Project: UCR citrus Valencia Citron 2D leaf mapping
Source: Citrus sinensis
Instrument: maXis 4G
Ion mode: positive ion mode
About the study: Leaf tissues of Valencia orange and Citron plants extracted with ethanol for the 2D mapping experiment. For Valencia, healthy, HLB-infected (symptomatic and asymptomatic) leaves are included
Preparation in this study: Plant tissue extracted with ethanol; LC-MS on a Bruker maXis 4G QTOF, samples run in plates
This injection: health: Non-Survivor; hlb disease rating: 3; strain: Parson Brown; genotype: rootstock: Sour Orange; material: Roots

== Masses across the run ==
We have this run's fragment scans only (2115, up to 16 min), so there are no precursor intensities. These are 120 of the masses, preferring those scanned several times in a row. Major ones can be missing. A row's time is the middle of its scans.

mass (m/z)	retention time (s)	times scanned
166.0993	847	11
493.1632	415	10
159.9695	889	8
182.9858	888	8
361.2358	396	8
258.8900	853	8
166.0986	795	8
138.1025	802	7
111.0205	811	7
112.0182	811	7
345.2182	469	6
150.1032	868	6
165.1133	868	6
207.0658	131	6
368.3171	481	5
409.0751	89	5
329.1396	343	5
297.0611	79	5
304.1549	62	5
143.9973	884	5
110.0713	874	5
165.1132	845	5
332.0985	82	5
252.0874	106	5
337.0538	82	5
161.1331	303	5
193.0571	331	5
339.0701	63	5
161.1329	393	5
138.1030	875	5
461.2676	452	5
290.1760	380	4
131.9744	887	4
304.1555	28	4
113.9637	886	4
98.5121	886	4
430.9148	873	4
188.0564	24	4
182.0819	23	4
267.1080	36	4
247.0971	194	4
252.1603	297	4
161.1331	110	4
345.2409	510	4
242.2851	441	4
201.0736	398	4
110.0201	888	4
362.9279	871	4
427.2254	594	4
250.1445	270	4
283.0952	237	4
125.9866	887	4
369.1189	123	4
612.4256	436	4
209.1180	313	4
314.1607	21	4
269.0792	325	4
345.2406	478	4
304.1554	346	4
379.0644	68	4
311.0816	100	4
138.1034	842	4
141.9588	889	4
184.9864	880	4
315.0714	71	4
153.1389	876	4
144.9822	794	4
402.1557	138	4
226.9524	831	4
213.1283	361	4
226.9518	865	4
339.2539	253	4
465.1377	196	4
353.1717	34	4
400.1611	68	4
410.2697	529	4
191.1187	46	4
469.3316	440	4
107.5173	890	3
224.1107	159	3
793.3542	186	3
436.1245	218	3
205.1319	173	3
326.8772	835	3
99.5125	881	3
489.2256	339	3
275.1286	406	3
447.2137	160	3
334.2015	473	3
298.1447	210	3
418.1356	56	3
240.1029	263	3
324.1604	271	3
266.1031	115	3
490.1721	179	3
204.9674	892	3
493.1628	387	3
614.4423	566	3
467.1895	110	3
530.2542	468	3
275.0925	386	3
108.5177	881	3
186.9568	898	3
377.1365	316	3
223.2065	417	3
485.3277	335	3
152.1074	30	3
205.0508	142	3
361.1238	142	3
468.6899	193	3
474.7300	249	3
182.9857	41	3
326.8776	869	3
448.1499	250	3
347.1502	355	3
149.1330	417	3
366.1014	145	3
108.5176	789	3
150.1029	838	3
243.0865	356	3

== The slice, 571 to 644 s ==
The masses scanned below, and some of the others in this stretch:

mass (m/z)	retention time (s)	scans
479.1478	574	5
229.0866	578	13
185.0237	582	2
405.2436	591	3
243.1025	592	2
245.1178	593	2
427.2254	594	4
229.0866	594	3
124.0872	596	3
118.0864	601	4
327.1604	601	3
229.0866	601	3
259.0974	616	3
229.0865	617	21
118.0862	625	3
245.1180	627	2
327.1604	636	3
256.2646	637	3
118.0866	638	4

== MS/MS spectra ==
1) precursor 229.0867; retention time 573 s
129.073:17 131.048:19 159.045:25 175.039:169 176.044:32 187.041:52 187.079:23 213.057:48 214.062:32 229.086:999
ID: Likely formula C14H12O3 ([M+H]+, ion C14H13O3+). Class: Coumarins and derivatives. This scan alone may not settle the call.
Candidates for C14H12O3 [M+H]+, with the chance of each:
  Seselin, CC1(C)C=Cc2c(ccc3ccc(=O)oc23)O1 0.07
  angenomalin, C=C(C)C1Cc2c(ccc3ccc(=O)oc23)O1 0.06
  other 0.87
Fragment ions:
  131.048 C9H7O+ loss of C5H6O2
  159.045 C10H7O2+ loss of C4H6O
  175.039 C10H7O3+ loss of C4H6
  229.086 C14H13O3+ precursor

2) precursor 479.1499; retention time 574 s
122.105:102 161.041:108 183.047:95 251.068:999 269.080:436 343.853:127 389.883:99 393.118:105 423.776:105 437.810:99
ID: Tentative composition C28H24NaO6+. The call may need more than this one scan.
Fragment ions:
  161.041 C4H10NaO5+

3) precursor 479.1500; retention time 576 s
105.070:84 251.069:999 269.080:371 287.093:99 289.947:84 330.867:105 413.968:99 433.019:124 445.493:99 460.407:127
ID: Tentative composition C28H24NaO6+. The call may need more than this one scan.
Fragment ions:
  105.070 C8H9+
  287.093 C16H15O5+ loss of C12H9NaO

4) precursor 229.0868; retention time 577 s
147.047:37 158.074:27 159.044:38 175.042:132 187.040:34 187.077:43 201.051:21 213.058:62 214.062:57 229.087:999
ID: Ion formula C14H13O3+; adduct and structure open. This scan alone may not settle the call.

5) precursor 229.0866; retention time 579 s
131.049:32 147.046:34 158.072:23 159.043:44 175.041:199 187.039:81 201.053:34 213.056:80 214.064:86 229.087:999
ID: Likely formula C14H12O3 ([M+H]+, ion C14H13O3+).
Candidates for C14H12O3 [M+H]+, with the chance of each:
  Seselin, CC1(C)C=Cc2c(ccc3ccc(=O)oc23)O1 0.19
  Xanthyletin, CC1(C)C=Cc2cc3ccc(=O)oc3cc2O1 0.11
  other 0.70
Fragment ions:
  131.049 C9H7O+ loss of C5H6O2
  159.043 C10H7O2+ loss of C4H6O
  187.039 C11H7O3+ loss of C3H6
  201.053 C12H9O3+ loss of C2H4
  213.056 C13H9O3+ loss of CH4
  229.087 C14H13O3+ precursor

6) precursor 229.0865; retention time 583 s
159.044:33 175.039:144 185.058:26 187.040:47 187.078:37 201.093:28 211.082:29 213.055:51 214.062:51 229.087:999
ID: Likely formula C14H12O3 ([M+H]+, ion C14H13O3+). Class: Coumarins and derivatives. This scan alone may not settle the call.
Candidates for C14H12O3 [M+H]+, with the chance of each:
  Seselin, CC1(C)C=Cc2c(ccc3ccc(=O)oc23)O1 0.08
  angenomalin, C=C(C)C1Cc2c(ccc3ccc(=O)oc23)O1 0.07
  other 0.85
Fragment ions:
  159.044 C10H7O2+ loss of C4H6O
  175.039 C10H7O3+ loss of C4H6
  187.040 C11H7O3+ loss of C3H6
  201.093 C13H13O2+ loss of CO
  213.055 C13H9O3+ loss of CH4
  229.087 C14H13O3+ precursor

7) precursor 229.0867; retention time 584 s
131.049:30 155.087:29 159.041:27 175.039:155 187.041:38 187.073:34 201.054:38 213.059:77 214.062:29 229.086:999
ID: Likely formula C14H12O3 ([M+H]+, ion C14H13O3+). Class: Coumarins and derivatives. This scan alone may not settle the call.
Candidates for C14H12O3 [M+H]+, with the chance of each:
  Seselin, CC1(C)C=Cc2c(ccc3ccc(=O)oc23)O1 0.08
  angenomalin, C=C(C)C1Cc2c(ccc3ccc(=O)oc23)O1 0.07
  other 0.85
Fragment ions:
  131.049 C9H7O+ loss of C5H6O2
  175.039 C10H7O3+ loss of C4H6
  201.054 C12H9O3+ loss of C2H4
  229.086 C14H13O3+ precursor

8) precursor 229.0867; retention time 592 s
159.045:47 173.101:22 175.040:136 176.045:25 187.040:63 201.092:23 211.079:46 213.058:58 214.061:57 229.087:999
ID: Likely formula C14H12O3 ([M+H]+, ion C14H13O3+). Class: Coumarins and derivatives. This scan alone may not settle the call.
Candidates for C14H12O3 [M+H]+, with the chance of each:
  Seselin, CC1(C)C=Cc2c(ccc3ccc(=O)oc23)O1 0.08
  angenomalin, C=C(C)C1Cc2c(ccc3ccc(=O)oc23)O1 0.07
  other 0.85
Fragment ions:
  159.045 C10H7O2+ loss of C4H6O
  175.040 C10H7O3+ loss of C4H6
  187.040 C11H7O3+ loss of C3H6
  201.092 C13H13O2+ loss of CO
  229.087 C14H13O3+ precursor

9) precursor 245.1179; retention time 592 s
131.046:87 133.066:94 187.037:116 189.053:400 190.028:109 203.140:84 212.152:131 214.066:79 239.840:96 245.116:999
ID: Ion formula C15H17O3+; adduct and structure open.

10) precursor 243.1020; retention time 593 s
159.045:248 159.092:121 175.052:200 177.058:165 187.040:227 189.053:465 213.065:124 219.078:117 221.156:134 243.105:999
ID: Precursor loses C4H8 to 187.040. Tentative formulas, best first: C15H15O3+, score 0.57. If C15H15O3+: fragments: 189.053 C11H9O3+, 187.040 C11H7O3+, 159.045 C10H7O2+.

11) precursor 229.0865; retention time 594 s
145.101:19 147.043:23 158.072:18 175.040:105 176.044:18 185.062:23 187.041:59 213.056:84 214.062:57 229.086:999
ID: Likely formula C14H12O3 ([M+H]+, ion C14H13O3+). Class: Coumarins and derivatives. This scan alone may not settle the call.
Candidates for C14H12O3 [M+H]+, with the chance of each:
  Seselin, CC1(C)C=Cc2c(ccc3ccc(=O)oc23)O1 0.08
  angenomalin, C=C(C)C1Cc2c(ccc3ccc(=O)oc23)O1 0.07
  other 0.85
Fragment ions:
  145.101 C11H13+ loss of C3O3
  147.043 C9H7O2+ loss of C5H6O
  175.040 C10H7O3+ loss of C4H6
  213.056 C13H9O3+ loss of CH4

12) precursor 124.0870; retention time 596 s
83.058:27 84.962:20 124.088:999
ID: Ion formula C6H10N3+; adduct and structure open. This scan alone may not settle the call.

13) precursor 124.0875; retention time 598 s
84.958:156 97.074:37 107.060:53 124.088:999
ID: Likely formula C6H9N3 ([M+H]+, ion C6H10N3+).

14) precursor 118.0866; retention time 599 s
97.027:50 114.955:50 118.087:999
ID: Tentative composition C5H12NO2+. This scan alone may not settle the call.

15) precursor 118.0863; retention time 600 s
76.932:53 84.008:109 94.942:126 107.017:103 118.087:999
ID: Tentative composition C5H12NO2+.

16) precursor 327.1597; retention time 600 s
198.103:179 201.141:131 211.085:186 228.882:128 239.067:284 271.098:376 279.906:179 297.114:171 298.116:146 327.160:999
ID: Tentative composition C20H23O4+.

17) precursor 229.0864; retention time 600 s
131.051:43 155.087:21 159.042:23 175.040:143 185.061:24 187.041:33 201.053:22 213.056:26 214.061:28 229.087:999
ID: Likely formula C14H12O3 ([M+H]+, ion C14H13O3+). Class: Coumarins and derivatives. This scan alone may not settle the call.
Candidates for C14H12O3 [M+H]+, with the chance of each:
  Seselin, CC1(C)C=Cc2c(ccc3ccc(=O)oc23)O1 0.08
  angenomalin, C=C(C)C1Cc2c(ccc3ccc(=O)oc23)O1 0.07
  other 0.85
Fragment ions:
  175.040 C10H7O3+ loss of C4H6
  185.061 C12H9O2+ loss of C2H4O
  201.053 C12H9O3+ loss of C2H4
  213.056 C13H9O3+ loss of CH4
  229.087 C14H13O3+ precursor

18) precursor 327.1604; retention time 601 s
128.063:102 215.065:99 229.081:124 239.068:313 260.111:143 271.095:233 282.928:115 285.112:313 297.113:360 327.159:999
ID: Tentative composition C20H23O4+.

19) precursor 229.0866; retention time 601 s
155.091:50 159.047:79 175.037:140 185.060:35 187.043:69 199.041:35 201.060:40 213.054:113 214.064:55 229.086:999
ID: Ion formula C14H13O3+; adduct and structure open. This scan alone may not settle the call.

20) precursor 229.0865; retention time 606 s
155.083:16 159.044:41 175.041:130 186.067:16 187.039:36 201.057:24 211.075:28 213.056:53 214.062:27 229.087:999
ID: Likely formula C14H12O3 ([M+H]+, ion C14H13O3+).
Candidates for C14H12O3 [M+H]+, with the chance of each:
  Seselin, CC1(C)C=Cc2c(ccc3ccc(=O)oc23)O1 0.19
  Xanthyletin, CC1(C)C=Cc2cc3ccc(=O)oc3cc2O1 0.11
  other 0.70
Fragment ions:
  159.044 C10H7O2+ loss of C4H6O
  187.039 C11H7O3+ loss of C3H6
  211.075 C14H11O2+ loss of H2O
  213.056 C13H9O3+ loss of CH4
  229.087 C14H13O3+ precursor

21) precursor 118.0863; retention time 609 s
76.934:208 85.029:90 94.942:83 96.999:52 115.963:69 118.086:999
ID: Tentative composition C5H12NO2+.

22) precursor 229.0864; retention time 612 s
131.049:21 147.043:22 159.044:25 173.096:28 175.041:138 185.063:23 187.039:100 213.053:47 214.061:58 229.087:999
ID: Likely formula C14H12O3 ([M+H]+, ion C14H13O3+).
Candidates for C14H12O3 [M+H]+, with the chance of each:
  Seselin, CC1(C)C=Cc2c(ccc3ccc(=O)oc23)O1 0.18
  Xanthyletin, CC1(C)C=Cc2cc3ccc(=O)oc3cc2O1 0.11
  other 0.71
Fragment ions:
  131.049 C9H7O+ loss of C5H6O2
  147.043 C9H7O2+ loss of C5H6O
  159.044 C10H7O2+ loss of C4H6O
  173.096 C12H13O+ loss of C2O2
  187.039 C11H7O3+ loss of C3H6
  213.053 C13H9O3+ loss of CH4
  229.087 C14H13O3+ precursor

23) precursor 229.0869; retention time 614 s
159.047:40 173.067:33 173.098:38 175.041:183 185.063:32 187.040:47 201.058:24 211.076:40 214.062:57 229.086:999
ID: Ion formula C14H13O3+; adduct and structure open. This scan alone may not settle the call.

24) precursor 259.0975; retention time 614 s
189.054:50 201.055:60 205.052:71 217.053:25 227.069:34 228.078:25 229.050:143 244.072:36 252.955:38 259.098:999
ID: Likely formula C15H14O4 ([M+H]+, ion C15H15O4+).
Fragment ions:
  189.054 C11H9O3+ loss of C4H6O
  201.055 C12H9O3+ loss of C3H6O
  227.069 C14H11O3+ loss of CH4O
  229.050 C13H9O4+ loss of C2H6
  259.098 C15H15O4+ precursor

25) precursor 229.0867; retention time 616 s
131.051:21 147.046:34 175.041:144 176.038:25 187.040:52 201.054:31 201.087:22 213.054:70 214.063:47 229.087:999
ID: Ion formula C14H13O3+; adduct and structure open. This scan alone may not settle the call.

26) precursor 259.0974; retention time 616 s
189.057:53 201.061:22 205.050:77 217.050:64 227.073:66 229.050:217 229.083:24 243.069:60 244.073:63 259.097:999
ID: Likely formula C15H14O4 ([M+H]+, ion C15H15O4+). This scan alone may not settle the call.
Candidates for C15H14O4 [M+H]+, with the chance of each:
  5-Methoxyseselin, COc1cc2c(c3oc(=O)ccc13)C=CC(C)(C)O2 0.06
  Alloxanthoxyletin, COc1cc2oc(=O)ccc2c2c1C=CC(C)(C)O2 0.05
  Xanthoxyletin, COc1c2c(cc3oc(=O)ccc13)OC(C)(C)C=C2 0.03
  other 0.86
Fragment ions:
  205.050 C11H9O4+ loss of C4H6
  217.050 C12H9O4+ loss of C3H6
  229.050 C13H9O4+ loss of C2H6
  259.097 C15H15O4+ precursor

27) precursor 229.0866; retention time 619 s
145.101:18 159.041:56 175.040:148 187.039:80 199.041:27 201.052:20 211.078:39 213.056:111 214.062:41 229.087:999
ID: Likely formula C14H12O3 ([M+H]+, ion C14H13O3+). Class: Coumarins and derivatives. This scan alone may not settle the call.
Candidates for C14H12O3 [M+H]+, with the chance of each:
  Seselin, CC1(C)C=Cc2c(ccc3ccc(=O)oc23)O1 0.08
  angenomalin, C=C(C)C1Cc2c(ccc3ccc(=O)oc23)O1 0.07
  other 0.85
Fragment ions:
  145.101 C11H13+ loss of C3O3
  175.040 C10H7O3+ loss of C4H6
  187.039 C11H7O3+ loss of C3H6
  213.056 C13H9O3+ loss of CH4
  229.087 C14H13O3+ precursor

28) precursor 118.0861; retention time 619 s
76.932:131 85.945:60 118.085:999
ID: Tentative composition C5H12NO2+.

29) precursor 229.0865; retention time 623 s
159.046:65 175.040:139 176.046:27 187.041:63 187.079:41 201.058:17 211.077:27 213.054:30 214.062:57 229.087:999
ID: Ion formula C14H13O3+; adduct and structure open. This scan alone may not settle the call.

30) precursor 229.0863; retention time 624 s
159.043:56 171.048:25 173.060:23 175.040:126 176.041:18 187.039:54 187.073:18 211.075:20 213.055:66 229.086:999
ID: Likely formula C14H12O3 ([M+H]+, ion C14H13O3+).
Candidates for C14H12O3 [M+H]+, with the chance of each:
  Seselin, CC1(C)C=Cc2c(ccc3ccc(=O)oc23)O1 0.18
  Xanthyletin, CC1(C)C=Cc2cc3ccc(=O)oc3cc2O1 0.11
  other 0.71
Fragment ions:
  159.043 C10H7O2+ loss of C4H6O
  173.060 C11H9O2+ loss of C3H4O
  175.040 C10H7O3+ loss of C4H6
  187.039 C11H7O3+ loss of C3H6
  211.075 C14H11O2+ loss of H2O
  213.055 C13H9O3+ loss of CH4
  229.086 C14H13O3+ precursor

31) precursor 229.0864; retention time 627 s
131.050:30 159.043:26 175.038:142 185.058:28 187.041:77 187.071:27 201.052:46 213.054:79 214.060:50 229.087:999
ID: Likely formula C14H12O3 ([M+H]+, ion C14H13O3+). Class: Coumarins and derivatives. This scan alone may not settle the call.
Candidates for C14H12O3 [M+H]+, with the chance of each:
  Seselin, CC1(C)C=Cc2c(ccc3ccc(=O)oc23)O1 0.08
  angenomalin, C=C(C)C1Cc2c(ccc3ccc(=O)oc23)O1 0.07
  other 0.85
Fragment ions:
  131.050 C9H7O+ loss of C5H6O2
  159.043 C10H7O2+ loss of C4H6O
  175.038 C10H7O3+ loss of C4H6
  185.058 C12H9O2+ loss of C2H4O
  213.054 C13H9O3+ loss of CH4
  229.087 C14H13O3+ precursor

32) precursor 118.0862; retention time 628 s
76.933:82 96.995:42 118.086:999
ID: Ion formula C5H12NO2+; adduct and structure open. This scan alone may not settle the call.

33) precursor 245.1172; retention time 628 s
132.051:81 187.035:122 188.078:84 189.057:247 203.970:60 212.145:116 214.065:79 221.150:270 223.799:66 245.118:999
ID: Ion formula C15H17O3+; adduct and structure open. This scan alone may not settle the call.

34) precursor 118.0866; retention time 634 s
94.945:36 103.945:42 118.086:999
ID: Tentative composition C5H12NO2+. This scan alone may not settle the call.

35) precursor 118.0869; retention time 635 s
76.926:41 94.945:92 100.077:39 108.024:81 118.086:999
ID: Tentative composition C5H12NO2+.

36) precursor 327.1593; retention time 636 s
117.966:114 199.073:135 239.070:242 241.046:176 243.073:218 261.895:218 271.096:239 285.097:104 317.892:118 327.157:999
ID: Tentative composition C20H23O4+.

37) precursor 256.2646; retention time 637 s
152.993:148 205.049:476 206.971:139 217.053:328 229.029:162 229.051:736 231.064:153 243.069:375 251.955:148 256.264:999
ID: Ion formula C16H34NO+; adduct and structure open. This scan alone may not settle the call. Some main peaks are unassigned, so the spectrum may be mixed.

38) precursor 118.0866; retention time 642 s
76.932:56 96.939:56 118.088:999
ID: Ion formula C5H12NO2+; adduct and structure open. This scan alone may not settle the call.

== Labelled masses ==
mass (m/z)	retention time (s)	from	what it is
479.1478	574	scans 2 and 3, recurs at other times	tentatively C28H24NaO6+ (perhaps background, or a peak's tail)
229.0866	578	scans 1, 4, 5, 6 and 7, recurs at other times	probably C14H12O3 [M+H]+ (perhaps background, or a peak's tail)
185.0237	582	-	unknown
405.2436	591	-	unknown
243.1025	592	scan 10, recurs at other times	unknown (perhaps background, or a peak's tail)
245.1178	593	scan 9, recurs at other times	probably C15H17O3+ (perhaps background, or a peak's tail)
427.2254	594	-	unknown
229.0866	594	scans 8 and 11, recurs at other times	probably C14H12O3 [M+H]+ (perhaps background, or a peak's tail)
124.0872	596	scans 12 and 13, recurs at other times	probably C6H9N3 [M+H]+ (perhaps background, or a peak's tail)
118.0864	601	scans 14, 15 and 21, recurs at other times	tentatively C5H12NO2+ (perhaps background, or a peak's tail)
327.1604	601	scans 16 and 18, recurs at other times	tentatively C20H23O4+ (perhaps background, or a peak's tail)
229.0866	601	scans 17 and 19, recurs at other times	probably C14H12O3 [M+H]+ (perhaps background, or a peak's tail)
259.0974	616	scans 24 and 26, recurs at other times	probably C15H14O4 [M+H]+ (perhaps background, or a peak's tail)
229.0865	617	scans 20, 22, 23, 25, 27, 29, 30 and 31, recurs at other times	probably C14H12O3 [M+H]+ (perhaps background, or a peak's tail)
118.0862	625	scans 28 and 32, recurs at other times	tentatively C5H12NO2+ (perhaps background, or a peak's tail)
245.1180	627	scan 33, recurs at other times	probably C15H17O3+ (perhaps background, or a peak's tail)
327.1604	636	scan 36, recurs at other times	tentatively C20H23O4+ (perhaps background, or a peak's tail)
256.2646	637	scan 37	probably C16H34NO+ (the spectrum may be mixed)
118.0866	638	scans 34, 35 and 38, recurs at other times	tentatively C5H12NO2+ (perhaps background, or a peak's tail)